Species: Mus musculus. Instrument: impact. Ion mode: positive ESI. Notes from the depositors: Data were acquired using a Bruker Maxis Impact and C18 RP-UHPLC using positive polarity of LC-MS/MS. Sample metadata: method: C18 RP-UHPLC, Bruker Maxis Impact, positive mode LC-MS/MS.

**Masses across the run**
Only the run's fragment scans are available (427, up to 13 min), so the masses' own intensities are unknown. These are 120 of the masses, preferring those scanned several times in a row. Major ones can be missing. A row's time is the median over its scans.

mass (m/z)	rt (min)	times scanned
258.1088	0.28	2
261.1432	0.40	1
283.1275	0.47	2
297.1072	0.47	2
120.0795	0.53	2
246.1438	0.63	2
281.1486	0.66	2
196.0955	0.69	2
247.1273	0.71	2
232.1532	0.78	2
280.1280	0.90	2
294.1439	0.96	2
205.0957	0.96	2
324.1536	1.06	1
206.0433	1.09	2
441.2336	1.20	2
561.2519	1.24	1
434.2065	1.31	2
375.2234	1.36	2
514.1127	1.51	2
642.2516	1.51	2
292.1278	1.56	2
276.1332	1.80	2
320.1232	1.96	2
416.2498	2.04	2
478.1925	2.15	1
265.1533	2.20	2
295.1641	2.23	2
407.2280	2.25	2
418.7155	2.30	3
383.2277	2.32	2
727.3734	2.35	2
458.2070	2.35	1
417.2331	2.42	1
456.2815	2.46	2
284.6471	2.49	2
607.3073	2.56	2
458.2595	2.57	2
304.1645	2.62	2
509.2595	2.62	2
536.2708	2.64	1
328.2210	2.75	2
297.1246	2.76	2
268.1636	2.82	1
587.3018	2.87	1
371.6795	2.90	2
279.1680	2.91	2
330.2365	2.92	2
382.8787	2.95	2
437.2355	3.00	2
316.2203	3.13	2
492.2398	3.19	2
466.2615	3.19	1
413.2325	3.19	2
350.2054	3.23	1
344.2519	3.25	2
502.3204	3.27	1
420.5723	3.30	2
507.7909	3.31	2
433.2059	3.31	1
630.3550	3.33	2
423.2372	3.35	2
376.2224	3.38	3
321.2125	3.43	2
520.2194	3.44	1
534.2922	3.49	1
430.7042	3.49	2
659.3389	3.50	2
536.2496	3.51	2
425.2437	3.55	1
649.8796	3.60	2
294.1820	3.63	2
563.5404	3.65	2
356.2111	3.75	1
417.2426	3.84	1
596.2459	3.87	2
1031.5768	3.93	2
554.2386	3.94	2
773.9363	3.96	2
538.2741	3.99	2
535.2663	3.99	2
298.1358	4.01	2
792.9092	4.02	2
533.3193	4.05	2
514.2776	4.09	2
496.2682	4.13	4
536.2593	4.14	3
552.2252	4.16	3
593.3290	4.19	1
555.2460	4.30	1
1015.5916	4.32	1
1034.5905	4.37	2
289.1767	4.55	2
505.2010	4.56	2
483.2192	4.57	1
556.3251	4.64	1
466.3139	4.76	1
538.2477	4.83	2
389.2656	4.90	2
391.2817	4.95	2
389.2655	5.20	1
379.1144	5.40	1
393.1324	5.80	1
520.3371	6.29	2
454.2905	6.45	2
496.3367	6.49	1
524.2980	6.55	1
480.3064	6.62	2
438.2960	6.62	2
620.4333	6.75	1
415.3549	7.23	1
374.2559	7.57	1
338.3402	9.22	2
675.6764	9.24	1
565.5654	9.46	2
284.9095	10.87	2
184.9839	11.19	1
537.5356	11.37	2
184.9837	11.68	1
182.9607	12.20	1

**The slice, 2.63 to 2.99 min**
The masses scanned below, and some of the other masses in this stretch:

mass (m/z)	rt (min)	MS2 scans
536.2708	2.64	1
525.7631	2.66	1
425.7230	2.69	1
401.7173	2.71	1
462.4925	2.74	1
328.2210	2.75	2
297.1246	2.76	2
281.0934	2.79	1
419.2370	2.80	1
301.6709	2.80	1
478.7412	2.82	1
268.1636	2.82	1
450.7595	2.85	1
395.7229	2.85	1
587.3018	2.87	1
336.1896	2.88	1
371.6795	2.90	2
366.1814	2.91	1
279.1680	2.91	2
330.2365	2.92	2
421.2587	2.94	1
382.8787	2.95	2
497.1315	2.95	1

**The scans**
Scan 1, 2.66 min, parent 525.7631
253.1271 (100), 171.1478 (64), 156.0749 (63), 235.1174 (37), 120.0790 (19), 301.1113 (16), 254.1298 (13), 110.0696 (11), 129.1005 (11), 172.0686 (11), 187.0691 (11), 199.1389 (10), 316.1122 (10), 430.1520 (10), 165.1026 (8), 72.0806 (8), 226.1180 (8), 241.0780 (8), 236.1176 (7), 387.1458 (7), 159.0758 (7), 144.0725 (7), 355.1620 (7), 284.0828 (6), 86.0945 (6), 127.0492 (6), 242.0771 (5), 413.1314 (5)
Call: By mass alone: 171.1478 C9H19N2O+, 110.0696 C5H8N3+, 86.0945 C5H12N+, 72.0806 C4H10N+.

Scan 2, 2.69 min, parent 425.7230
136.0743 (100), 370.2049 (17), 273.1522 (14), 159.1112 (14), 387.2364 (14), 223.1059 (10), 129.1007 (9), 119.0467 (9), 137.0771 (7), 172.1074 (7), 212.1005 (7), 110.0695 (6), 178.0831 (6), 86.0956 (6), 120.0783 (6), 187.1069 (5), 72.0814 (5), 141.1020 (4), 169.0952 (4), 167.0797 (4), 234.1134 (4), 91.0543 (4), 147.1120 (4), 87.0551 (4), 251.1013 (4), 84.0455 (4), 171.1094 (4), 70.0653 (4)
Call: By mass alone: 110.0695 C5H8N3+, 86.0956 C5H12N+.

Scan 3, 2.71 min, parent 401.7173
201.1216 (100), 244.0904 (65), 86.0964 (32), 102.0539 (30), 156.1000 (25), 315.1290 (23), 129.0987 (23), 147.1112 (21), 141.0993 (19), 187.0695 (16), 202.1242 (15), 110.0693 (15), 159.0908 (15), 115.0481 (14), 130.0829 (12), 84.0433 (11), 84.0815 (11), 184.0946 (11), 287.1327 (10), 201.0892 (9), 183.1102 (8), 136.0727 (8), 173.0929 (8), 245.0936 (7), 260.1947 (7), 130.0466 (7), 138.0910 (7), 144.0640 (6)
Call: By mass alone: 147.1112 C6H15N2O2+, 144.0640 C6H10NO3+, 115.0481 C4H7N2O2+, 110.0693 C5H8N3+, 102.0539 C4H8NO2+, 86.0964 C5H12N+, 84.0433 C4H6NO+. Commonly read as 86.0964 (leucine or isoleucine immonium), though other structures fit.

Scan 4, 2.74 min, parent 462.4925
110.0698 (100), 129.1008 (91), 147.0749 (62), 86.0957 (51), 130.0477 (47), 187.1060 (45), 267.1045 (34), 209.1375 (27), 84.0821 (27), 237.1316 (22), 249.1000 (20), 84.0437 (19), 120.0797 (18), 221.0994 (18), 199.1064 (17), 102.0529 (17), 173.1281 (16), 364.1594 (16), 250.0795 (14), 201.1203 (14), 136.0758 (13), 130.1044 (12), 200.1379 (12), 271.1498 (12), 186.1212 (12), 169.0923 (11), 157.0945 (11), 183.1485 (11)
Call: By mass alone: 130.0477 C5H8NO3+, 110.0698 C5H8N3+, 102.0529 C4H8NO2+, 86.0957 C5H12N+, 84.0437 C4H6NO+. Commonly read as 110.0698 (histidine immonium), 86.0957 (leucine or isoleucine immonium), 84.0437 (glutamate or glutamine fragment), though other structures fit.

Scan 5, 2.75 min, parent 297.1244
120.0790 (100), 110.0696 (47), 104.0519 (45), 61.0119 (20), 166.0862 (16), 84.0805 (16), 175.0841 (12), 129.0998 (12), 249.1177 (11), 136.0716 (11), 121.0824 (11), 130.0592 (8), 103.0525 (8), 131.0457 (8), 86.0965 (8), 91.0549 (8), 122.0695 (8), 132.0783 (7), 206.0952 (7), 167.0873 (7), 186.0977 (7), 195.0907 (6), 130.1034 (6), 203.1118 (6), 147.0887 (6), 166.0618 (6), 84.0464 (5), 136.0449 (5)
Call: [M+H]+ of C14H20N2O3S; probably H-Met-Phe-OH, CSCCC(N)C(=O)NC(Cc1ccccc1)C(=O)O or a near isomer.
Chance of each structure for C14H20N2O3S [M+H]+: H-Met-Phe-OH, CSCCC(N)C(=O)NC(Cc1ccccc1)C(=O)O (0.30) | other (0.70)
Peaks: 175.0841 C10H11N2O+ (loss of C4H10O2S) | 132.0783 C9H10N+ (loss of C5H11NO3S) | 104.0519 C4H10NS+ (loss of C10H11NO3) | 103.0525 C8H7+ (loss of C6H14N2O3S) | 86.0965 C5H12N+ | 84.0805 C5H10N+

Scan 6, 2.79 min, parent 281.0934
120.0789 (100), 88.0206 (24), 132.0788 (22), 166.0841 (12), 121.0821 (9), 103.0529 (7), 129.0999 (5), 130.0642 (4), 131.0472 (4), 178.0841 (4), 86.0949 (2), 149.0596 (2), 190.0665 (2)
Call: [M+H]+ of C13H16N2O3S; probably 3-phenyl-2-(1,3-thiazolidine-4-carbonylamino)propanoic acid, O=C(O)C(Cc1ccccc1)NC(=O)C1CSCN1 or a near isomer. Class: Carboxylic acids and derivatives.
Peaks: 166.0841 C9H12NO2+ (loss of C4H5NOS) | 132.0788 C9H10N+ (loss of C4H7NO3S) | 130.0642 C9H8N+ (loss of C4H9NO3S) | 103.0529 C8H7+ (loss of C5H10N2O3S) | 88.0206 C3H6NS+ (loss of C10H11NO3)

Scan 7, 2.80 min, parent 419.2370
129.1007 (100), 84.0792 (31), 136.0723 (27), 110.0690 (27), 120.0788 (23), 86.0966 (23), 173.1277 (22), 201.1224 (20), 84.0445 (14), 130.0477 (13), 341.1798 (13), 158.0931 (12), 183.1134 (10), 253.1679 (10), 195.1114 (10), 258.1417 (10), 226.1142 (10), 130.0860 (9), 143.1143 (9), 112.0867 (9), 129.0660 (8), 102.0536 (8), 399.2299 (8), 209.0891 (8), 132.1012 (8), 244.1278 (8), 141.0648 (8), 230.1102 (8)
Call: By mass alone: 132.1012 C6H14NO2+, 102.0536 C4H8NO2+, 84.0792 C5H10N+, 84.0445 C4H6NO+. Commonly read as 84.0792 (lysine or pipecolate immonium), though other structures fit. Formula candidates: C19H35N2O8+ 0.09.

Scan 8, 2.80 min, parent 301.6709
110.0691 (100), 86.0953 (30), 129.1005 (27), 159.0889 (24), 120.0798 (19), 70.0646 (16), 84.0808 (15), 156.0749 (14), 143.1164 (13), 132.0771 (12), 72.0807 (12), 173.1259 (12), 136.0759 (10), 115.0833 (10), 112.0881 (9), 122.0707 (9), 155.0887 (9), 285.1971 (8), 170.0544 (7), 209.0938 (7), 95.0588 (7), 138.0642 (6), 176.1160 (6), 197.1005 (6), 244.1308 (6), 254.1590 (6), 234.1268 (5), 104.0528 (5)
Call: By mass alone: 95.0588 C5H7N2+, 86.0953 C5H12N+, 84.0808 C5H10N+, 72.0807 C4H10N+, 70.0646 C4H8N+. Commonly read as 86.0953 (leucine or isoleucine immonium), 84.0808 (lysine or pipecolate immonium), 70.0646 (proline immonium), though other structures fit.

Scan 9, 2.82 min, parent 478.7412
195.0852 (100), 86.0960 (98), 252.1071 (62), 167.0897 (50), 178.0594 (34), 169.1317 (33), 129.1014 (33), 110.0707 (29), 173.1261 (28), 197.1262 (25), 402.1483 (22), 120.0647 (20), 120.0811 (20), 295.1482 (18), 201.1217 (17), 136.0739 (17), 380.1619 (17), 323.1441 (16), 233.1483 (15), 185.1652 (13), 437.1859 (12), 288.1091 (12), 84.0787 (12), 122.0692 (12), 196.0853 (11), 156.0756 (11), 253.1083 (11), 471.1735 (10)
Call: By mass alone: 122.0692 C6H8N3+, 120.0647 C4H10NO3+, 86.0960 C5H12N+. Commonly read as 86.0960 (leucine or isoleucine immonium), though other structures fit.

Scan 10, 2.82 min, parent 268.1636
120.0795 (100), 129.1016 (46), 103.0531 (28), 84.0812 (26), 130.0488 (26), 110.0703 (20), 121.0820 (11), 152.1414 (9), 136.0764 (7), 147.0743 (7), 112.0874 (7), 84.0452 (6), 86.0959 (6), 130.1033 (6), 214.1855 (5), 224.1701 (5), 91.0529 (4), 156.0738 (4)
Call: Formula candidates: C13H22N3O3+ 0.76. Assuming C13H22N3O3+: fragments: 152.1414 C10H18N+, 147.0743 C5H11N2O3+, 130.0488 C5H8NO3+, 110.0703 C5H8N3+, 103.0531 C8H7+, 91.0529 C7H7+, 86.0959 C5H12N+.

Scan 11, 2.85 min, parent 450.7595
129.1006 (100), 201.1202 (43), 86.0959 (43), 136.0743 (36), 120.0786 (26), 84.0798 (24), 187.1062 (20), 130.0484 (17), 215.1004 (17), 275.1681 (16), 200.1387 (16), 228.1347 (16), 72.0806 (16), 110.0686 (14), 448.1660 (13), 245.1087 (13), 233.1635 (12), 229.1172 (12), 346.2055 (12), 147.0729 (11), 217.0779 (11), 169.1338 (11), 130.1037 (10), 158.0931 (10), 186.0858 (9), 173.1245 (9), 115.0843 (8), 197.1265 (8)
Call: By mass alone: 130.0484 C5H8NO3+, 86.0959 C5H12N+, 84.0798 C5H10N+, 72.0806 C4H10N+. Commonly read as 86.0959 (leucine or isoleucine immonium), 84.0798 (lysine or pipecolate immonium), though other structures fit.

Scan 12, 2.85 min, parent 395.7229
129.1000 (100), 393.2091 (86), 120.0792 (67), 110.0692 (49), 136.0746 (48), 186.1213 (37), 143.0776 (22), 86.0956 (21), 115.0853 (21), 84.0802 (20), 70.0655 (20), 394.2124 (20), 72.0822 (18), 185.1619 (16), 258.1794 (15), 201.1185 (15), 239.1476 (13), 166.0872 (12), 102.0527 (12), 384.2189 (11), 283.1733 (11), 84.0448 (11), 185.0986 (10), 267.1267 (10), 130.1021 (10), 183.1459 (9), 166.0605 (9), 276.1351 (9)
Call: By mass alone: 136.0746 C8H10NO+, 115.0853 C5H11N2O+, 86.0956 C5H12N+, 84.0802 C5H10N+. Commonly read as 136.0746 (tyrosine immonium), 86.0956 (leucine or isoleucine immonium), 84.0802 (lysine or pipecolate immonium), though other structures fit.

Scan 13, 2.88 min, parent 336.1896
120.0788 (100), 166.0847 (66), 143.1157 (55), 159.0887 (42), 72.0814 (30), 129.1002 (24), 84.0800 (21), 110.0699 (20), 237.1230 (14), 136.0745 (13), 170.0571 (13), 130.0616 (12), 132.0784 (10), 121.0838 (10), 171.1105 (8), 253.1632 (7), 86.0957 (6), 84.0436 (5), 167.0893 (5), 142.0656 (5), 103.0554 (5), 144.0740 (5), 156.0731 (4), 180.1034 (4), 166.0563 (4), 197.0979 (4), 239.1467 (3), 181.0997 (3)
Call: C17H26N3O4+; most likely C17H25N3O4 as [M+H]+. No structure assigned.
Chance of each structure for C17H25N3O4 [M+H]+: Gly-Leu-Phe, CC(C)CC(NC(=O)CN)C(=O)NC(Cc1ccccc1)C(=O)O (0.14) | Ala-Val-Phe, CC(N)C(=O)NC(C(=O)NC(Cc1ccccc1)C(=O)O)C(C)C (0.06) | Val-Ala-Phe, CC(NC(=O)C(N)C(C)C)C(=O)NC(Cc1ccccc1)C(=O)O (0.06) | Leu-Gly-Phe, CC(C)CC(N)C(=O)NCC(=O)NC(Cc1ccccc1)C(=O)O (0.03) | other (0.71)
Peaks: 237.1230 C15H15N3+• | 171.1105 C8H15N2O2+ (loss of C9H11NO2) | 170.0571 C11H8NO+ | 166.0847 C9H12NO2+ (loss of C8H14N2O2) | 143.1157 C7H15N2O+ (loss of C10H11NO3) | 136.0745 C8H10NO+ | 132.0784 C9H10N+ | 110.0699 C5H8N3+ | 86.0957 C5H12N+ | 84.0800 C5H10N+ | 84.0436 C4H6NO+

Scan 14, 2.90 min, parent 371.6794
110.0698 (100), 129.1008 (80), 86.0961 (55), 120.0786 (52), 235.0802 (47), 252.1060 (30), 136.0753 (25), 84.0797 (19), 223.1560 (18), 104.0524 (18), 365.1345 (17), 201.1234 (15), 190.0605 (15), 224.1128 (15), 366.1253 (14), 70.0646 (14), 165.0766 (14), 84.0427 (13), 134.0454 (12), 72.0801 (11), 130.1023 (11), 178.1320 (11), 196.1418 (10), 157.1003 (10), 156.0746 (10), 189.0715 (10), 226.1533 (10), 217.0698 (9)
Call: By mass alone: 157.1003 C12H13+, 156.0746 C6H10N3O2+, 136.0753 C8H10NO+, 110.0698 C5H8N3+, 86.0961 C5H12N+, 84.0797 C5H10N+, 84.0427 C4H6NO+, 72.0801 C4H10N+, 70.0646 C4H8N+. Commonly read as 136.0753 (tyrosine immonium), 110.0698 (histidine immonium), 86.0961 (leucine or isoleucine immonium), though other structures fit.

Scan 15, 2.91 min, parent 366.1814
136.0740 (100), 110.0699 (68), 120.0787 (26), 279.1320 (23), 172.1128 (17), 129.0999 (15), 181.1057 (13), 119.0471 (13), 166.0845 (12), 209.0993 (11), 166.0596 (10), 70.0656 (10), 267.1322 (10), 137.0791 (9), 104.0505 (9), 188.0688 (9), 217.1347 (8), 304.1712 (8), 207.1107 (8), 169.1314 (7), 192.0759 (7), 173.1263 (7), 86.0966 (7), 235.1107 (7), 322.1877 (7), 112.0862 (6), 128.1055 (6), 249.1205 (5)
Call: By mass alone: 86.0966 C5H12N+.

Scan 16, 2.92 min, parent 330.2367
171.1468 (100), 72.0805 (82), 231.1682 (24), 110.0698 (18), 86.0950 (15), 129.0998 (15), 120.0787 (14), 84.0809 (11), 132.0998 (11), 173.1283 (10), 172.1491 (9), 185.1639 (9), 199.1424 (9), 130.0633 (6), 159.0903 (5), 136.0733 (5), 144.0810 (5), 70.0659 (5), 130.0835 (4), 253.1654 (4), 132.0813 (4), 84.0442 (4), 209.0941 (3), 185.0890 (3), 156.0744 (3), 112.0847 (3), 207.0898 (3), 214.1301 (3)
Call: C16H32N3O4+; most likely C16H31N3O4 as [M+H]+. No structure assigned.
Chance of each structure for C16H31N3O4 [M+H]+: Val-Val-Leu, CC(C)CC(NC(=O)C(NC(=O)C(N)C(C)C)C(C)C)C(=O)O (0.29) | Val-Val-Ile, CCC(C)C(NC(=O)C(NC(=O)C(N)C(C)C)C(C)C)C(=O)O (0.18) | other (0.53)
Peaks: 231.1682 C11H23N2O3+ (loss of C5H9NO) | 199.1424 C10H19N2O2+ (loss of C6H13NO2) | 185.1639 C10H21N2O+ (loss of C6H11NO3) | 171.1468 C9H19N2O+ (loss of C7H13NO3) | 159.0903 C10H11N2+ | 136.0733 C8H10NO+ | 132.0998 C6H14NO2+ (loss of C10H18N2O2) | 130.0633 C9H8N+ | 110.0698 C5H8N3+ | 86.0950 C5H12N+ | 84.0809 C5H10N+ | 72.0805 C4H10N+

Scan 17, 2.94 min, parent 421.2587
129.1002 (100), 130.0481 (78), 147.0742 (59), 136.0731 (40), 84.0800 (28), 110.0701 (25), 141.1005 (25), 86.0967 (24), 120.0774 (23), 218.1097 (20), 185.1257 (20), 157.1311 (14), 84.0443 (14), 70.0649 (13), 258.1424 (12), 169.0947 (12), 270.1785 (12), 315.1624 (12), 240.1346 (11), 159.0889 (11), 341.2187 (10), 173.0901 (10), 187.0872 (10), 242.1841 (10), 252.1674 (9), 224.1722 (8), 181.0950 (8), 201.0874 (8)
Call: By mass alone: 147.0742 C5H11N2O3+, 130.0481 C5H8NO3+, 84.0800 C5H10N+, 84.0443 C4H6NO+, 70.0649 C4H8N+. Commonly read as 84.0800 (lysine or pipecolate immonium), though other structures fit.

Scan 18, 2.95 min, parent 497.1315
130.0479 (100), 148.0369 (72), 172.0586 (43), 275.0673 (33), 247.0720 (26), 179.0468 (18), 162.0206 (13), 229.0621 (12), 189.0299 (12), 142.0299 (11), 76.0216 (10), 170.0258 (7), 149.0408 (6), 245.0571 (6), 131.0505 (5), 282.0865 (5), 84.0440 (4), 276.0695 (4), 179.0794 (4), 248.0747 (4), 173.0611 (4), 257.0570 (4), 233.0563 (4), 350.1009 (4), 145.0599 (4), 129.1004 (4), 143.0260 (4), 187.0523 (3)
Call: C20H25N4O9S+; most likely C20H24N4O9S as [M+H]+. No structure assigned.
Chance of each structure for C20H24N4O9S [M+H]+: CC(=O)NC(CCC(=O)NC(CSC(=O)c1ccccc1NC=O)C(=O)NCC(=O)O)C(=O)O (in silico) (0.10) | other (0.90)
Peaks: 282.0865 C12H16N3O3S+ | 179.0794 C9H11N2O2+ | 172.0586 C7H10NO4+ | 170.0258 C7H8NO2S+ | 162.0206 C5H8NO3S+ | 148.0369 C8H6NO2+ | 142.0299 C6H8NOS+ | 130.0479 C5H8NO3+ | 84.0440 C4H6NO+ | 76.0216 C2H6NS+

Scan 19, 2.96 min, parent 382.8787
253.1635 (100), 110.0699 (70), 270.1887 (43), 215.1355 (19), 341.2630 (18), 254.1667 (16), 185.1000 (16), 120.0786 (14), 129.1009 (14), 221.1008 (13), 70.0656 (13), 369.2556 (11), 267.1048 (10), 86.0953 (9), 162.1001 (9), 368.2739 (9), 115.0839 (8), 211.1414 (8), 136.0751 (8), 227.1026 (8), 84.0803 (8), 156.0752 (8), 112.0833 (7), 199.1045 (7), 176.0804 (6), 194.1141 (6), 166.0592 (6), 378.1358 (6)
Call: By mass alone: 162.1001 C9H12N3+, 136.0751 C8H10NO+, 86.0953 C5H12N+, 84.0803 C5H10N+.

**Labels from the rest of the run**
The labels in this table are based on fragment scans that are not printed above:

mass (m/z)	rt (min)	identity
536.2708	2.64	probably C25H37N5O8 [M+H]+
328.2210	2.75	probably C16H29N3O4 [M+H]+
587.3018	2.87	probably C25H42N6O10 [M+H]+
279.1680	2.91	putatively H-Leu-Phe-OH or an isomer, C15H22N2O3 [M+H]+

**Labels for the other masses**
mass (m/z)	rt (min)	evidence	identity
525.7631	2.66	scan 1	unknown
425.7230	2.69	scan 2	unknown
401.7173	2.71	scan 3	unknown
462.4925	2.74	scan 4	unknown
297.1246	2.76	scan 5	likely H-Met-Phe-OH or an isomer, C14H20N2O3S [M+H]+
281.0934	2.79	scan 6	likely 3-phenyl-2-(1,3-thiazolidine-4-carbonylamino)propanoic acid or an isomer, C13H16N2O3S [M+H]+
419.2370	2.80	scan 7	unknown
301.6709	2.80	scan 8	unknown
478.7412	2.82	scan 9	unknown
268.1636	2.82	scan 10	unknown
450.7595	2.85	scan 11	unknown
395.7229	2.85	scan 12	unknown
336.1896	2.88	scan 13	probably C17H25N3O4 [M+H]+
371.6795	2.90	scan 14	unknown
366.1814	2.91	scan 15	unknown
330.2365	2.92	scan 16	probably C16H31N3O4 [M+H]+
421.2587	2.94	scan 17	unknown
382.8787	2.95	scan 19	unknown
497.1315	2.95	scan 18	probably C20H24N4O9S [M+H]+